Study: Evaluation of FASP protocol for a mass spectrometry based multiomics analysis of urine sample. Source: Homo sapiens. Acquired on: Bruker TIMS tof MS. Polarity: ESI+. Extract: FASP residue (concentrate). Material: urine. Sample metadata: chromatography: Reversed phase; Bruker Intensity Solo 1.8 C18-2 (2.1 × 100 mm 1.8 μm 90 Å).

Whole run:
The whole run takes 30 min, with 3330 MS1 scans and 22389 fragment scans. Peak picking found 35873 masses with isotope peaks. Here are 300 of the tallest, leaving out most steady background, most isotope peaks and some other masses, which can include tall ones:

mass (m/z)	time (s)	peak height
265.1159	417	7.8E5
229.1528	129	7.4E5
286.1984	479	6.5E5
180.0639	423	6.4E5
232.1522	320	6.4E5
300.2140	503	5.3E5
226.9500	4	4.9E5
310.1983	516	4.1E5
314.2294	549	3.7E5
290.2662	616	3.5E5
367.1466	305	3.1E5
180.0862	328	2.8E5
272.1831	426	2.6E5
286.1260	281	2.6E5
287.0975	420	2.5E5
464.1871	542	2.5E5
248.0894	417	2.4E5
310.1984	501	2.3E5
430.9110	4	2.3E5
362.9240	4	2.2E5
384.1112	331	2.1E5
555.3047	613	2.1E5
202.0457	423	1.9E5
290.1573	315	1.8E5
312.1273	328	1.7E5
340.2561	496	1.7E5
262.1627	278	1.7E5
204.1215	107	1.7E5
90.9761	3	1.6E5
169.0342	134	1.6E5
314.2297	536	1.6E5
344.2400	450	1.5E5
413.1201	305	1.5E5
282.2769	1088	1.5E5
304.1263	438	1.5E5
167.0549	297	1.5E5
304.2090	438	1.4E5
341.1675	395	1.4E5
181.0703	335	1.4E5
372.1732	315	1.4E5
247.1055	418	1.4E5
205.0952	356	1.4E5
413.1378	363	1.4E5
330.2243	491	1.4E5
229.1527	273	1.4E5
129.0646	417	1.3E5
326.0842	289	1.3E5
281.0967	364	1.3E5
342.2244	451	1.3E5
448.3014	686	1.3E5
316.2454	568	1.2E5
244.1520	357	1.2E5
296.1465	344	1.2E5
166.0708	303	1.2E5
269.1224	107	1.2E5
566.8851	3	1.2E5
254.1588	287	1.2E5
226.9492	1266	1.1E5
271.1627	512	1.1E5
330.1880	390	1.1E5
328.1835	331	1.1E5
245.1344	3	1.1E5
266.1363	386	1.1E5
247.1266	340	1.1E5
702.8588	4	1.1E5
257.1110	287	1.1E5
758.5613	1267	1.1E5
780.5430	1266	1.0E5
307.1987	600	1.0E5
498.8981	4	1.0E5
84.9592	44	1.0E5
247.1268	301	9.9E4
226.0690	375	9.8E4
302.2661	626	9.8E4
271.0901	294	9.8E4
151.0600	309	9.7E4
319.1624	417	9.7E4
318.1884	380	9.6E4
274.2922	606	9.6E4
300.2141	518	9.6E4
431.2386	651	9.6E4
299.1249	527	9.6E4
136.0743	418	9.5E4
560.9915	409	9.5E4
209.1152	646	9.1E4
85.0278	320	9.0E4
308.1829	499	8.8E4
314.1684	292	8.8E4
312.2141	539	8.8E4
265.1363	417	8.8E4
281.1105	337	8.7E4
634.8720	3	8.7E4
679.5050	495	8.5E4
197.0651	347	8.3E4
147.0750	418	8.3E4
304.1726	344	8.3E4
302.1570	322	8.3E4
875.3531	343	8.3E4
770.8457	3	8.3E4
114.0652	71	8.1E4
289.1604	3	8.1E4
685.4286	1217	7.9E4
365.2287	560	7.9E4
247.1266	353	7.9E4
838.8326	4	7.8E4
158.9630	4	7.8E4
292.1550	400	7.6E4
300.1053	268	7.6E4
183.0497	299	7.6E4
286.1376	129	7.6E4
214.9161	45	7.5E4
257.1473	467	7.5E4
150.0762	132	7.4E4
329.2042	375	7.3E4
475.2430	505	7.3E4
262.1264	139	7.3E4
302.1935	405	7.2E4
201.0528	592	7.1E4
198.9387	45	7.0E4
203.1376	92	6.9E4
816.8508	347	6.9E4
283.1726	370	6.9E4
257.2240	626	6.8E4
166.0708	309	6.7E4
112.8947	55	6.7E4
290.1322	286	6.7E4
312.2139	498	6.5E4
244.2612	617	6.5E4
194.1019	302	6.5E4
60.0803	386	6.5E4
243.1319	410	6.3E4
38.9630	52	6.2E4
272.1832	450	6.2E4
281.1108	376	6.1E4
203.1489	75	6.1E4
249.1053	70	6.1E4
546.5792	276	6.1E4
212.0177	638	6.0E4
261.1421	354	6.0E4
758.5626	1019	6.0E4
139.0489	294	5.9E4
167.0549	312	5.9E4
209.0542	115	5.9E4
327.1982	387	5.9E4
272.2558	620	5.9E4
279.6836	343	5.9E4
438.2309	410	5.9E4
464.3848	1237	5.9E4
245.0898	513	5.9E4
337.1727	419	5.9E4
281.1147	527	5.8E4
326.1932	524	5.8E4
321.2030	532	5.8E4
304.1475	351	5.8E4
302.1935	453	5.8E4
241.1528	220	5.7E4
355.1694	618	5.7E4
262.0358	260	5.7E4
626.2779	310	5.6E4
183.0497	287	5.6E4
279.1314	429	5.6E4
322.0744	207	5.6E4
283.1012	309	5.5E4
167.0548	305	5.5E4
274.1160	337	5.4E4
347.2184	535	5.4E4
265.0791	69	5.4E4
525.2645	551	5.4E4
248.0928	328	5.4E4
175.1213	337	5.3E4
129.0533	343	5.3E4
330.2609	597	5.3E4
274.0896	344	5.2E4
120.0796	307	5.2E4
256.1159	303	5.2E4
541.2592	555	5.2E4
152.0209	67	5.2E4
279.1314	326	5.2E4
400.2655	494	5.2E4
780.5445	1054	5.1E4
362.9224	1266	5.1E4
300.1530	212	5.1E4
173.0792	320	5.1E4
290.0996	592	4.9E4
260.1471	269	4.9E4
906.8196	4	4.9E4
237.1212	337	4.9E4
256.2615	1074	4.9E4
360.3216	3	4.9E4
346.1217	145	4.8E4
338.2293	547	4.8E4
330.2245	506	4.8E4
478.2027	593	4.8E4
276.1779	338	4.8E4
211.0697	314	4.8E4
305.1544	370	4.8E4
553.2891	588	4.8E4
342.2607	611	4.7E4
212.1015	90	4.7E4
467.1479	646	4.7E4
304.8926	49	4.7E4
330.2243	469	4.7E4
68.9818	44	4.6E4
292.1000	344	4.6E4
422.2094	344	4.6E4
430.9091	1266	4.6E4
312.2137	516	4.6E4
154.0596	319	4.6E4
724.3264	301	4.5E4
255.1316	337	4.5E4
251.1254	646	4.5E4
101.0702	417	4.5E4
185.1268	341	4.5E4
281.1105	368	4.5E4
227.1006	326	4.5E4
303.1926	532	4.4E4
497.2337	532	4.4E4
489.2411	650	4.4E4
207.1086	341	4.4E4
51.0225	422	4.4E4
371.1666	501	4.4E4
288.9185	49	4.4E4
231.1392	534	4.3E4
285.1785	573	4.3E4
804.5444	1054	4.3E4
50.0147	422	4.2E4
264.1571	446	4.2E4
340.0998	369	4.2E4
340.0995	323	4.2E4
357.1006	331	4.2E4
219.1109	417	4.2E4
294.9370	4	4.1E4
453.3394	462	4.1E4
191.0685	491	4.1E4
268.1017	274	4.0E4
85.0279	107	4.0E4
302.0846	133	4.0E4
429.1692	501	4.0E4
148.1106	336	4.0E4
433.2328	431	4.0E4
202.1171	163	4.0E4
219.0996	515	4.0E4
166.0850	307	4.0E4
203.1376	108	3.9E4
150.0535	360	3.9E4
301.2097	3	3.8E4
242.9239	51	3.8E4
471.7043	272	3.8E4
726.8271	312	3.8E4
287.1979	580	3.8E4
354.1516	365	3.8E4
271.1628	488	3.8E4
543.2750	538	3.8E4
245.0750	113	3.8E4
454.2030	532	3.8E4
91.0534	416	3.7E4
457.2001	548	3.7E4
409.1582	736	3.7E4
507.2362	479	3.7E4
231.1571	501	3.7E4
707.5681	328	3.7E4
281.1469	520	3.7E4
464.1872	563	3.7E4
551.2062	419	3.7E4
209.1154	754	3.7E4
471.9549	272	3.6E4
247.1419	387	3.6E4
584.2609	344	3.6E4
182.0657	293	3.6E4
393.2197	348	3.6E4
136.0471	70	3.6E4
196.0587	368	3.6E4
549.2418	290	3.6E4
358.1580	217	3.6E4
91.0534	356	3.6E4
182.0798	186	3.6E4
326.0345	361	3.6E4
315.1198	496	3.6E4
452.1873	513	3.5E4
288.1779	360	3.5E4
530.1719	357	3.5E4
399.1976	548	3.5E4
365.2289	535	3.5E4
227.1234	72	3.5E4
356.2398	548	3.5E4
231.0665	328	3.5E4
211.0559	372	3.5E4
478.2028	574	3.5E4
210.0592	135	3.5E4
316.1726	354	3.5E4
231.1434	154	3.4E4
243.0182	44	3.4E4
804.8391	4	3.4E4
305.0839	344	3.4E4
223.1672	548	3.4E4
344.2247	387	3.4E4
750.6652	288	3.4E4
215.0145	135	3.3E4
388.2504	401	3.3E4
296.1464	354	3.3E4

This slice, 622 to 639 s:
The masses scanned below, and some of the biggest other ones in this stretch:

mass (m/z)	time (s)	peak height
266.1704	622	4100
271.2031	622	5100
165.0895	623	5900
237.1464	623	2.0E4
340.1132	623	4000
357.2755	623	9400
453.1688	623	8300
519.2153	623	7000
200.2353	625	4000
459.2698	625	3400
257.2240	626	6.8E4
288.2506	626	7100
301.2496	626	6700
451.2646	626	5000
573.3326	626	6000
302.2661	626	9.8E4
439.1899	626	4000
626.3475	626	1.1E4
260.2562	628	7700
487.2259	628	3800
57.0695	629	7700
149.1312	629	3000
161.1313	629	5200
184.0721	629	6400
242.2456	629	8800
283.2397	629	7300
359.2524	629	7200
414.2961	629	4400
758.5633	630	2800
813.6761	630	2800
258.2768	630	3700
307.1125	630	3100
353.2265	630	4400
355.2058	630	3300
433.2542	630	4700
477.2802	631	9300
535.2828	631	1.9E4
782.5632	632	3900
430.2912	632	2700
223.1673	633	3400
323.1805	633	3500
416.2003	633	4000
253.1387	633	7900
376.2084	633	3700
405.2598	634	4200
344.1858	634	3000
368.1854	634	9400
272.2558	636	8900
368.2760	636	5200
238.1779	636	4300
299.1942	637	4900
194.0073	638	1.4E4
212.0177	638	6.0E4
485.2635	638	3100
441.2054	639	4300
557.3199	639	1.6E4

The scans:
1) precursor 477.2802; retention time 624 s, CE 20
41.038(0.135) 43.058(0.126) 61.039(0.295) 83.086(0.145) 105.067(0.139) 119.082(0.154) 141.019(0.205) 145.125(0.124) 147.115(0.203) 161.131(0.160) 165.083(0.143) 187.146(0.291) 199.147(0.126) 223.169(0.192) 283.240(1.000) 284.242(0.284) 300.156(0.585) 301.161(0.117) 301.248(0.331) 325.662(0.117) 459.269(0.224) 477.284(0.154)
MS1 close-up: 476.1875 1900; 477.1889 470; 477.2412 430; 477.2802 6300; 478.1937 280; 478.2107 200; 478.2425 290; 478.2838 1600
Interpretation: Tentative composition C27H41O7+.

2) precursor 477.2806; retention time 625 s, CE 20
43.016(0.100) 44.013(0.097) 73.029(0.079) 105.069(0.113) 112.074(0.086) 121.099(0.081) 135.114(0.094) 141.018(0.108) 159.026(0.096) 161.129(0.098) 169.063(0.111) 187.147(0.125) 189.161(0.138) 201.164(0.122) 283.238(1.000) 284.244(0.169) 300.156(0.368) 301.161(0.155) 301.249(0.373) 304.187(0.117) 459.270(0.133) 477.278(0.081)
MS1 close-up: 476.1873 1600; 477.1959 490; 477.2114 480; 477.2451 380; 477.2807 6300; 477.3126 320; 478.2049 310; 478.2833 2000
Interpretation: Tentative composition C27H41O7+. Much of the strong signal is not assigned to this ion.

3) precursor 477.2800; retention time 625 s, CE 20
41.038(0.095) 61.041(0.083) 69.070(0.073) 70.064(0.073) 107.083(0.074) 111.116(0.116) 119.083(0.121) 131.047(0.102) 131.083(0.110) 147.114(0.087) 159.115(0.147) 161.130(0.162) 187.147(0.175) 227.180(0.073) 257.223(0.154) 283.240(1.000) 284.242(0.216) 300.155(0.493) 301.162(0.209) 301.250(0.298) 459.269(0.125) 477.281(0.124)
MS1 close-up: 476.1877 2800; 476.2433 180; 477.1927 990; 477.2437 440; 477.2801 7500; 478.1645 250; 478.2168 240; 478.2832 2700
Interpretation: Ion formula C27H41O7+; adduct and structure open. (p = 0.91).
Assigned peaks:
- 477.281 = C27H41O7+ precursor
- 301.250 = C21H33O+
- 301.162 = C15H25O6+
- 300.155 = C15H24O6+•
- 283.240 = C21H31+
- 187.147 = C14H19+
- 159.115 = C12H15+
- 111.116 = C8H15+
- 69.070 = C5H9+
- 41.038 = C3H5+

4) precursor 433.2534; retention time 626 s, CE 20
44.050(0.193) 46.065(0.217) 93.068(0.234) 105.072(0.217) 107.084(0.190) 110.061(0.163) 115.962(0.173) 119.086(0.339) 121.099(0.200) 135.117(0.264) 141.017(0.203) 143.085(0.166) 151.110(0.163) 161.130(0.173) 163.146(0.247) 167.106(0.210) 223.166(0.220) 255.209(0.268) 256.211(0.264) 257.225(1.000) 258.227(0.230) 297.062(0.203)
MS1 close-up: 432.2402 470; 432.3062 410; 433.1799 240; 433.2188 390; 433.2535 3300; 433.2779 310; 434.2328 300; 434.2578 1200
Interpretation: Tentative composition C25H37O6+. A better scan would help confirm this.

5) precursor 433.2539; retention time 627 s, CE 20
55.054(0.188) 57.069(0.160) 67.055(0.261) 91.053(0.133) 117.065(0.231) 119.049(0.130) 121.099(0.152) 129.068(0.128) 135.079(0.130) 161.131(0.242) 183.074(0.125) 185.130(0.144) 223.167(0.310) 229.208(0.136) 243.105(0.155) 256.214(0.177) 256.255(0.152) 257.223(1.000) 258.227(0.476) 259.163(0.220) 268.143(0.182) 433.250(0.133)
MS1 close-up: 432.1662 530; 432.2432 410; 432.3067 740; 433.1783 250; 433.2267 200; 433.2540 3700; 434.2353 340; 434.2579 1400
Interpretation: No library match. No formula scored well. Mass differences fit C6H8O6 to 257.223. By mass alone: 161.131 C12H17+, 135.079 C9H11O+, 117.065 C4H9N2O2+.

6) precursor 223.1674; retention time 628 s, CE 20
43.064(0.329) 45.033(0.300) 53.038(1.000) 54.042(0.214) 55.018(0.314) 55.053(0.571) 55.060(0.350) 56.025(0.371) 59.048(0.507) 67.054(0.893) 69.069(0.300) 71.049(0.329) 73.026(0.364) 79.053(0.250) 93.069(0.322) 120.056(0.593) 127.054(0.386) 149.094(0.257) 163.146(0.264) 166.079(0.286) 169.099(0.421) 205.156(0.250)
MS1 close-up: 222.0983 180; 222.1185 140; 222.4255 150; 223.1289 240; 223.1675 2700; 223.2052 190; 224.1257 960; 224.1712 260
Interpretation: Ion formula C14H23O2+; adduct and structure open. (p = 0.93).
Assigned peaks:
- 149.094 = C10H13O+
- 120.056 = C8H8O+•
- 93.069 = C7H9+
- 79.053 = C6H7+
- 71.049 = C4H7O+
- 69.069 = C5H9+
- 67.054 = C5H7+
- 59.048 = C3H7O+
- 55.053 = C4H7+
- 55.018 = C3H3O+
- 53.038 = C4H5+
- 45.033 = C2H5O+

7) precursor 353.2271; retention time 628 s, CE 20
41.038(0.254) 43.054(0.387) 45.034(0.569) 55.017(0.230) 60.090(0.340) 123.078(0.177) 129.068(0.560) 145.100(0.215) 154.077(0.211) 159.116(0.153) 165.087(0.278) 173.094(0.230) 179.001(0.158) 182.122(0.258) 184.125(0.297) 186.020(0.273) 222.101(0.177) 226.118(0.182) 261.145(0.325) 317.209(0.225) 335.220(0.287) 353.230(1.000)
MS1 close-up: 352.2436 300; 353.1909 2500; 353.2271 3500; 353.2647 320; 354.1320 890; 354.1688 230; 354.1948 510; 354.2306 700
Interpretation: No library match. No formula scored well. By mass alone: 159.116 C12H15+, 145.100 C11H13+, 55.017 C3H3O+, 43.054 C3H7+, 41.038 C3H5+.

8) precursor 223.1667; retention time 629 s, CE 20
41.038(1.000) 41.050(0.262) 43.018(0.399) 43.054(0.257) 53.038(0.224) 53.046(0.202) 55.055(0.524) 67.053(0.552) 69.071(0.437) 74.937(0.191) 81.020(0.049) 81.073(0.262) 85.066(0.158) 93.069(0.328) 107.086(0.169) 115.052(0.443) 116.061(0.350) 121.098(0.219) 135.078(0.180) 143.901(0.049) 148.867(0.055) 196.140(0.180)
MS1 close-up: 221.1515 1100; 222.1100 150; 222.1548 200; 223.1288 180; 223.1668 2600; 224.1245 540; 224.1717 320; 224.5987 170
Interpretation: Tentative composition C14H23O2+. A better scan would help confirm this. (p = 0.80).
Assigned peaks:
- 116.061 = C9H8+•
- 115.052 = C9H7+
- 107.086 = C8H11+
- 93.069 = C7H9+
- 67.053 = C5H7+
- 53.038 = C4H5+
- 43.054 = C3H7+
- 43.018 = C2H3O+
- 41.038 = C3H5+

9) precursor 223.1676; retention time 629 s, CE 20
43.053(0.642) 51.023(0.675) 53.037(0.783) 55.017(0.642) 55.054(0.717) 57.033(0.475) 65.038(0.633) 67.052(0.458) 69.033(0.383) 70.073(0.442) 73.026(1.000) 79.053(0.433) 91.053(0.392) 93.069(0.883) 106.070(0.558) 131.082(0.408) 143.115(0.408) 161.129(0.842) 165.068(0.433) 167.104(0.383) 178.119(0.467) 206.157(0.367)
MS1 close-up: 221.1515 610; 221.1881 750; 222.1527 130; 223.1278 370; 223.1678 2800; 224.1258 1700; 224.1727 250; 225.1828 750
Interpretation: Tentative composition C14H23O2+.

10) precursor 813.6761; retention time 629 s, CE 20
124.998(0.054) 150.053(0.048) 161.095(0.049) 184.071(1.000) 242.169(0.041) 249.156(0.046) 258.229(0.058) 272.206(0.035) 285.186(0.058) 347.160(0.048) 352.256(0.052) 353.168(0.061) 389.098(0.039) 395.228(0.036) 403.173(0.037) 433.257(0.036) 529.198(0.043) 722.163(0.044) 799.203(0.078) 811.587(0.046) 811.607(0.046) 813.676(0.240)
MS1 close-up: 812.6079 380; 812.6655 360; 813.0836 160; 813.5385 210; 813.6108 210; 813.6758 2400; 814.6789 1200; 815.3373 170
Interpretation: SM 42:2;O2, C47H93N2O6P, [M+H]+; sphingomyelin by its class-specific fragments.
Assigned peaks:
- 813.676 = C47H94N2O6P+ precursor
- 347.160 = C16H28O6P+
- 184.071 = C5H15NO4P+
- 161.095 = C11H13O+
- 124.998 = C4HN2O3+

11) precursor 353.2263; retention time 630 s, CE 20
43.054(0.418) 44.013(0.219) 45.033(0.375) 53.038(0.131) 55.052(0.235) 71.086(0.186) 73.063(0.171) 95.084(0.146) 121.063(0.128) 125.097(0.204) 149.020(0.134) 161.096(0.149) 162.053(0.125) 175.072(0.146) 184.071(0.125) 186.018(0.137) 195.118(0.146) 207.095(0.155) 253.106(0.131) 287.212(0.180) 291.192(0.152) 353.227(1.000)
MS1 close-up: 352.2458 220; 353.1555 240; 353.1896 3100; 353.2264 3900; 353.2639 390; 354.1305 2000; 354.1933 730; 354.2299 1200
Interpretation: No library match. No formula scored well. By mass alone: 53.038 C4H5+, 45.033 C2H5O+, 43.054 C3H7+. The spectrum may be mixed.

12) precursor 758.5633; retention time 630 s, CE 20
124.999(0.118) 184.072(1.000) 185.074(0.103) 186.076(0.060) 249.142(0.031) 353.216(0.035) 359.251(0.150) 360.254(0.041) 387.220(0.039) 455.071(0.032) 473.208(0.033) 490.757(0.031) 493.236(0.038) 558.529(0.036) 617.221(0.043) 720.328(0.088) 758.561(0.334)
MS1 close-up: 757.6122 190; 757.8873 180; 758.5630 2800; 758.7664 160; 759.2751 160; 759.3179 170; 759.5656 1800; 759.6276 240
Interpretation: Level 3: PC 34:2 | C42H80NO8P | [M+H]+.
Assigned peaks:
- 758.561 = C42H81NO8P+ precursor
- 184.072 = C5H15NO4P+
- 124.999 = C2H6O4P+

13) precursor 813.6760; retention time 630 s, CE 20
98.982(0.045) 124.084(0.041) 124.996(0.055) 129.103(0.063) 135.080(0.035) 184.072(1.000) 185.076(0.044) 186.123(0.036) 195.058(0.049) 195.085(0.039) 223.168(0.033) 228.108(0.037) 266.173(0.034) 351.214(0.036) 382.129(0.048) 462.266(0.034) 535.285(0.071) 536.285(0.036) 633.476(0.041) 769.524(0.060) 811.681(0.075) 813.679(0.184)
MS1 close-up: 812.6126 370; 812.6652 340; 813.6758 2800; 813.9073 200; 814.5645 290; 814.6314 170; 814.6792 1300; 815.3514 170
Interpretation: sphingomyelin; SM 42:2;O2; C47H93N2O6P; [M+H]+.
Assigned peaks:
- 813.679 = C47H94N2O6P+ precursor
- 184.072 = C5H15NO4P+

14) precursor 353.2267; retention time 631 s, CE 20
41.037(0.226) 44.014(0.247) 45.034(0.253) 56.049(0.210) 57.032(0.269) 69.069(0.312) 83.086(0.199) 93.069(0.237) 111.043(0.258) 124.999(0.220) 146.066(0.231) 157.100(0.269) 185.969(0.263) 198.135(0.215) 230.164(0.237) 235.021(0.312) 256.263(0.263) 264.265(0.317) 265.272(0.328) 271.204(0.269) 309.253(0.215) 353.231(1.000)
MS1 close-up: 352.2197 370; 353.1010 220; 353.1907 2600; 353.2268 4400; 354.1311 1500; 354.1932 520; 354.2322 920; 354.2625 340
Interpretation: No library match. No formula scored well. By mass alone: 157.100 C12H13+, 111.043 C6H7O2+, 93.069 C7H9+, 69.069 C5H9+, 56.049 C3H6N+, 45.034 C2H5O+.

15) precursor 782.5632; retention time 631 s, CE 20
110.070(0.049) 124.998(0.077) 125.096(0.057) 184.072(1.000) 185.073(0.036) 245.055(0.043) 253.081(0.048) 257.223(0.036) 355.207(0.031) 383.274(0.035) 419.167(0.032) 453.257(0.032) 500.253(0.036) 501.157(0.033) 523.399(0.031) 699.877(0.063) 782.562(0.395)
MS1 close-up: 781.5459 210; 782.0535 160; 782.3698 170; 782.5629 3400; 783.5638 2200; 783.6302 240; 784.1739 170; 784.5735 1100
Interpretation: Probably PC 36:4, C44H80NO8P, as [M+H]+. (p = 0.74).
Assigned peaks:
- 782.562 = C44H81NO8P+ precursor
- 253.081 = C9H18O6P+
- 184.072 = C5H15NO4P+
- 125.096 = C8H13O+
- 124.998 = C2H6O4P+

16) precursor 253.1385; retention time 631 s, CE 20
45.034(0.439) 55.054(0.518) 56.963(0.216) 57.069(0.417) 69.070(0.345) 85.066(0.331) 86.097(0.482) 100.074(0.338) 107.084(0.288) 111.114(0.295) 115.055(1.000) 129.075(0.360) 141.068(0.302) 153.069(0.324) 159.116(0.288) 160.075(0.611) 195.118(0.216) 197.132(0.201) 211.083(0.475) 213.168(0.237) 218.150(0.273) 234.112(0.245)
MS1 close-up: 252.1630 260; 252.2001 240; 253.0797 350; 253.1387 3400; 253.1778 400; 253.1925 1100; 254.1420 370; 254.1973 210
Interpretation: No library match. No formula scored well. By mass alone: 55.054 C4H7+.

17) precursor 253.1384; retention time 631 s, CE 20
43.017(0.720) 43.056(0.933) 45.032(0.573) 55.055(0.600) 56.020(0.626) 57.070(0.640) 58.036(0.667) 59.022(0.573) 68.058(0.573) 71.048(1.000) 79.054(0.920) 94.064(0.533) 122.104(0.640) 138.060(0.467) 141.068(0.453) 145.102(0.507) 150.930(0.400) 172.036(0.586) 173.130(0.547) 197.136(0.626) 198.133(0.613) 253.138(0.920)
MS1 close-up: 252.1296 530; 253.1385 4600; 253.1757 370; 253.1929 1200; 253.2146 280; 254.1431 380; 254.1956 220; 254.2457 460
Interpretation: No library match. No formula scored well. By mass alone: 79.054 C6H7+, 57.070 C4H9+.

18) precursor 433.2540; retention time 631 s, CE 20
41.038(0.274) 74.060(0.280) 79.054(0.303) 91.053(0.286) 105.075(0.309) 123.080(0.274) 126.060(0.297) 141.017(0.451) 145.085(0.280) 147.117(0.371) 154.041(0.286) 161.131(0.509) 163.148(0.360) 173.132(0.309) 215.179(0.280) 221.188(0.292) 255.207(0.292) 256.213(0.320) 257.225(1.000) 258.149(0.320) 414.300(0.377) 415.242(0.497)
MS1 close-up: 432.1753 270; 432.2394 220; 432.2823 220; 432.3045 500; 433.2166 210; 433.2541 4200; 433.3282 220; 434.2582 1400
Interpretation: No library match. No formula scored well. Mass differences fit C6H8O6 to 257.225. By mass alone: 161.131 C12H17+, 145.085 C7H13O3+, 74.060 C3H8NO+, 41.038 C3H5+.

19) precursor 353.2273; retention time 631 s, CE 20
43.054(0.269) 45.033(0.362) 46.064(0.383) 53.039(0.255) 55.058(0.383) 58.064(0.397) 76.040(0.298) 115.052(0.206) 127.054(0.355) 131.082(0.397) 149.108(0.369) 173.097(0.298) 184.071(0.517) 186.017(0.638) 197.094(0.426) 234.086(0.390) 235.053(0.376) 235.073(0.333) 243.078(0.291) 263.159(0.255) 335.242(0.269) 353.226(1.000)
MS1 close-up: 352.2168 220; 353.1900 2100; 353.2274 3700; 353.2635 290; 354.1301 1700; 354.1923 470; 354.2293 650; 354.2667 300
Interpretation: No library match. No formula scored well. By mass alone: 58.064 C3H8N+, 46.064 C2H8N+, 45.033 C2H5O+, 43.054 C3H7+.

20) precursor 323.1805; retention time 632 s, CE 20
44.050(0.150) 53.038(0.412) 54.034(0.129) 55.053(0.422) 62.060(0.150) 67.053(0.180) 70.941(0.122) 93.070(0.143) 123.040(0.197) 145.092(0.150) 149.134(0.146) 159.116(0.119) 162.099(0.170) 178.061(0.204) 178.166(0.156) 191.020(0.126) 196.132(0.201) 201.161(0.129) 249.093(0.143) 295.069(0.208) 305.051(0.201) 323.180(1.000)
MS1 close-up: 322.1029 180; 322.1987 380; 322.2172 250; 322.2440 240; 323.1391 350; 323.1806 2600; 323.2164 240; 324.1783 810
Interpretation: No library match. No formula scored well. By mass alone: 159.116 C12H15+, 62.060 C2H8NO+, 54.034 C3H4N+, 53.038 C4H5+, 44.050 C2H6N+.

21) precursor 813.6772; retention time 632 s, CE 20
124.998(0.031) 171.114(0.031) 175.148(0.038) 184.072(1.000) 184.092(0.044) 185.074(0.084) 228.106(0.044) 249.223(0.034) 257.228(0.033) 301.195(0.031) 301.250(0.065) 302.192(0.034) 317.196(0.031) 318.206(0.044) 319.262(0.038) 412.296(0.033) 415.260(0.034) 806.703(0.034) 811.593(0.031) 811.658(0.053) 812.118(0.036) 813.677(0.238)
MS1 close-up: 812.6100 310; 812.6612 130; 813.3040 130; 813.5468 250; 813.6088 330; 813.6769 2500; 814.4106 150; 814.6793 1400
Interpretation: SM 42:2;O2, C47H93N2O6P, [M+H]+; sphingomyelin by its class-specific fragments.
Assigned peaks:
- 813.677 = C47H94N2O6P+ precursor
- 301.250 = C21H33O+
- 184.072 = C5H15NO4P+

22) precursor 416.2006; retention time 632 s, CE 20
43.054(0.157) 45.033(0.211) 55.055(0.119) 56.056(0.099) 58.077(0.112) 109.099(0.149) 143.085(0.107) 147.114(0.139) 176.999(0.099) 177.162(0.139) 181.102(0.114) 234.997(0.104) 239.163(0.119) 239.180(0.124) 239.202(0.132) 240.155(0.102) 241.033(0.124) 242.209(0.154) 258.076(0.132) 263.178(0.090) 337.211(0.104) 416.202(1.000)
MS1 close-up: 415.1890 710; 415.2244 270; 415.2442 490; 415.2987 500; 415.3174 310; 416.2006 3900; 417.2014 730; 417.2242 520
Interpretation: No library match. No formula scored well. By mass alone: 45.033 C2H5O+, 43.054 C3H7+.

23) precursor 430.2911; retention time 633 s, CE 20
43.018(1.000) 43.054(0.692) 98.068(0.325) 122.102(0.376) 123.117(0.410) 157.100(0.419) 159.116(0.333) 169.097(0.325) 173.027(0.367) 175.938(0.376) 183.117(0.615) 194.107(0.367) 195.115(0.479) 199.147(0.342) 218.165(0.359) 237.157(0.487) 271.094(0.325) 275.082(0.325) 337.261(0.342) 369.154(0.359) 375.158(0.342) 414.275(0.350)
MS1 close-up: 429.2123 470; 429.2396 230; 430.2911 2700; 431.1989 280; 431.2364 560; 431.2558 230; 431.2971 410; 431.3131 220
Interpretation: Tentative composition C26H40NO4+.

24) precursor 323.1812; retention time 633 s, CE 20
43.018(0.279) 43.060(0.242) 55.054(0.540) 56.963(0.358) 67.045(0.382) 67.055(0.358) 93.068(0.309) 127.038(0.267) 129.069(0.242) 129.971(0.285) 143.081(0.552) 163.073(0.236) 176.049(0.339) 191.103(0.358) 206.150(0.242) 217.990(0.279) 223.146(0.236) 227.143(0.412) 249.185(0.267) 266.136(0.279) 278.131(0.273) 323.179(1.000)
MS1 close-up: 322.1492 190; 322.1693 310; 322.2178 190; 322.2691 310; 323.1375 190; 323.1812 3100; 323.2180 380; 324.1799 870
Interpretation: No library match. No formula scored well. By mass alone: 129.069 C10H9+, 127.038 C6H7O3+, 55.054 C4H7+, 43.018 C2H3O+.

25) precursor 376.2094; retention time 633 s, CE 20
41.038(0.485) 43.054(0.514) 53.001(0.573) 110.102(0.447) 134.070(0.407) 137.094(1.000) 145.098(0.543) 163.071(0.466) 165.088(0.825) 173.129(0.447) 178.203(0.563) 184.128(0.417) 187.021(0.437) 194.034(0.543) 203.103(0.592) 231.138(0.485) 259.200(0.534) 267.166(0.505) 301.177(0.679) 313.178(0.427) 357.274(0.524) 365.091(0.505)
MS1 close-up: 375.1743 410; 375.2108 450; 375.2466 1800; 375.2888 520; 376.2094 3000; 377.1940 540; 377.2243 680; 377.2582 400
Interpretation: Tentative composition C21H30NO5+. A better scan would help confirm this. Much of the strong signal is not assigned to this ion.

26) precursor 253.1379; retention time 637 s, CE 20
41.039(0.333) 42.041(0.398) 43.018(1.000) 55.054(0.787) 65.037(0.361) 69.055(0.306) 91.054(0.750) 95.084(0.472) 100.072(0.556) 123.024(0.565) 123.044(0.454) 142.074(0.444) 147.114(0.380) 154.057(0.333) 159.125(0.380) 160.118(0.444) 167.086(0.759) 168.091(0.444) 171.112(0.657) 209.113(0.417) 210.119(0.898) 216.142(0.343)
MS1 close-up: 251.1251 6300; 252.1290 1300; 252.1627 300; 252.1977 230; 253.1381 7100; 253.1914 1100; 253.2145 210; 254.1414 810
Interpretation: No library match. No formula scored well. By mass alone: 91.054 C7H7+, 55.054 C4H7+, 43.018 C2H3O+. Possible markers: 91.054 (benzyl or tropylium).

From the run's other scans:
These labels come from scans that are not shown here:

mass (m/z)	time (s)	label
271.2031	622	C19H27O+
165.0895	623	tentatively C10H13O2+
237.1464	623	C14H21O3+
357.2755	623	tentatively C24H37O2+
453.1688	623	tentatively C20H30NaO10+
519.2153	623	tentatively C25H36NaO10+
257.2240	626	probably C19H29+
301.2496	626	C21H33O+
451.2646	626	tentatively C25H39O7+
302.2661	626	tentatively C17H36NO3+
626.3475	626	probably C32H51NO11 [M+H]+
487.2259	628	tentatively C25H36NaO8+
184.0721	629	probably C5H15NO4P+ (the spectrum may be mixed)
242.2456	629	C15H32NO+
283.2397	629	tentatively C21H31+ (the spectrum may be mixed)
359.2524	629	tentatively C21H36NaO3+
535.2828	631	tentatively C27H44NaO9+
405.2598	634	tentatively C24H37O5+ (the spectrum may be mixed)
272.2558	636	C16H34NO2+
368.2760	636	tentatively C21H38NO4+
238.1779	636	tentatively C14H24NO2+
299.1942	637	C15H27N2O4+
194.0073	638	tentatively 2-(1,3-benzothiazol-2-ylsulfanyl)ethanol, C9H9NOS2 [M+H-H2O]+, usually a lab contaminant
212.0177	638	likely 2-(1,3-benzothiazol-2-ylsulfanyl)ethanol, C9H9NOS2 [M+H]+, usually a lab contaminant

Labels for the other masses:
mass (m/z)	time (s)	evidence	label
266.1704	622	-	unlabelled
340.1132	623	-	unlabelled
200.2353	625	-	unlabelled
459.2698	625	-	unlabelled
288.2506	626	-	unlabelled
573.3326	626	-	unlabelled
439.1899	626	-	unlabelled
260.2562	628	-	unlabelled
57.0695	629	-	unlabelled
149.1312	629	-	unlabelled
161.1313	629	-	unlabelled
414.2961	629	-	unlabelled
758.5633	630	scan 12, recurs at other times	PC 34:2, C42H80NO8P [M+H]+ (perhaps background, or a peak's tail)
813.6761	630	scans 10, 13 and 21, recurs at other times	SM 42:2;O2, C47H93N2O6P [M+H]+ (perhaps background, or a peak's tail)
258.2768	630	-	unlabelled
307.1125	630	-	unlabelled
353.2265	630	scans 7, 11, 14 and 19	unlabelled
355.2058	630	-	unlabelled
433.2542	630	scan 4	tentatively C25H37O6+
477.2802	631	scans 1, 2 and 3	tentatively C27H41O7+
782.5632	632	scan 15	likely PC 36:4, C44H80NO8P [M+H]+
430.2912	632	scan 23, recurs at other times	tentatively C26H40NO4+ (perhaps background, or a peak's tail)
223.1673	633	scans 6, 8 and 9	C14H23O2+
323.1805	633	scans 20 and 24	unlabelled
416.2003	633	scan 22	unlabelled
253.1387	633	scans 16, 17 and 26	unlabelled
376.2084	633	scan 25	tentatively C21H30NO5+ (the spectrum may be mixed)
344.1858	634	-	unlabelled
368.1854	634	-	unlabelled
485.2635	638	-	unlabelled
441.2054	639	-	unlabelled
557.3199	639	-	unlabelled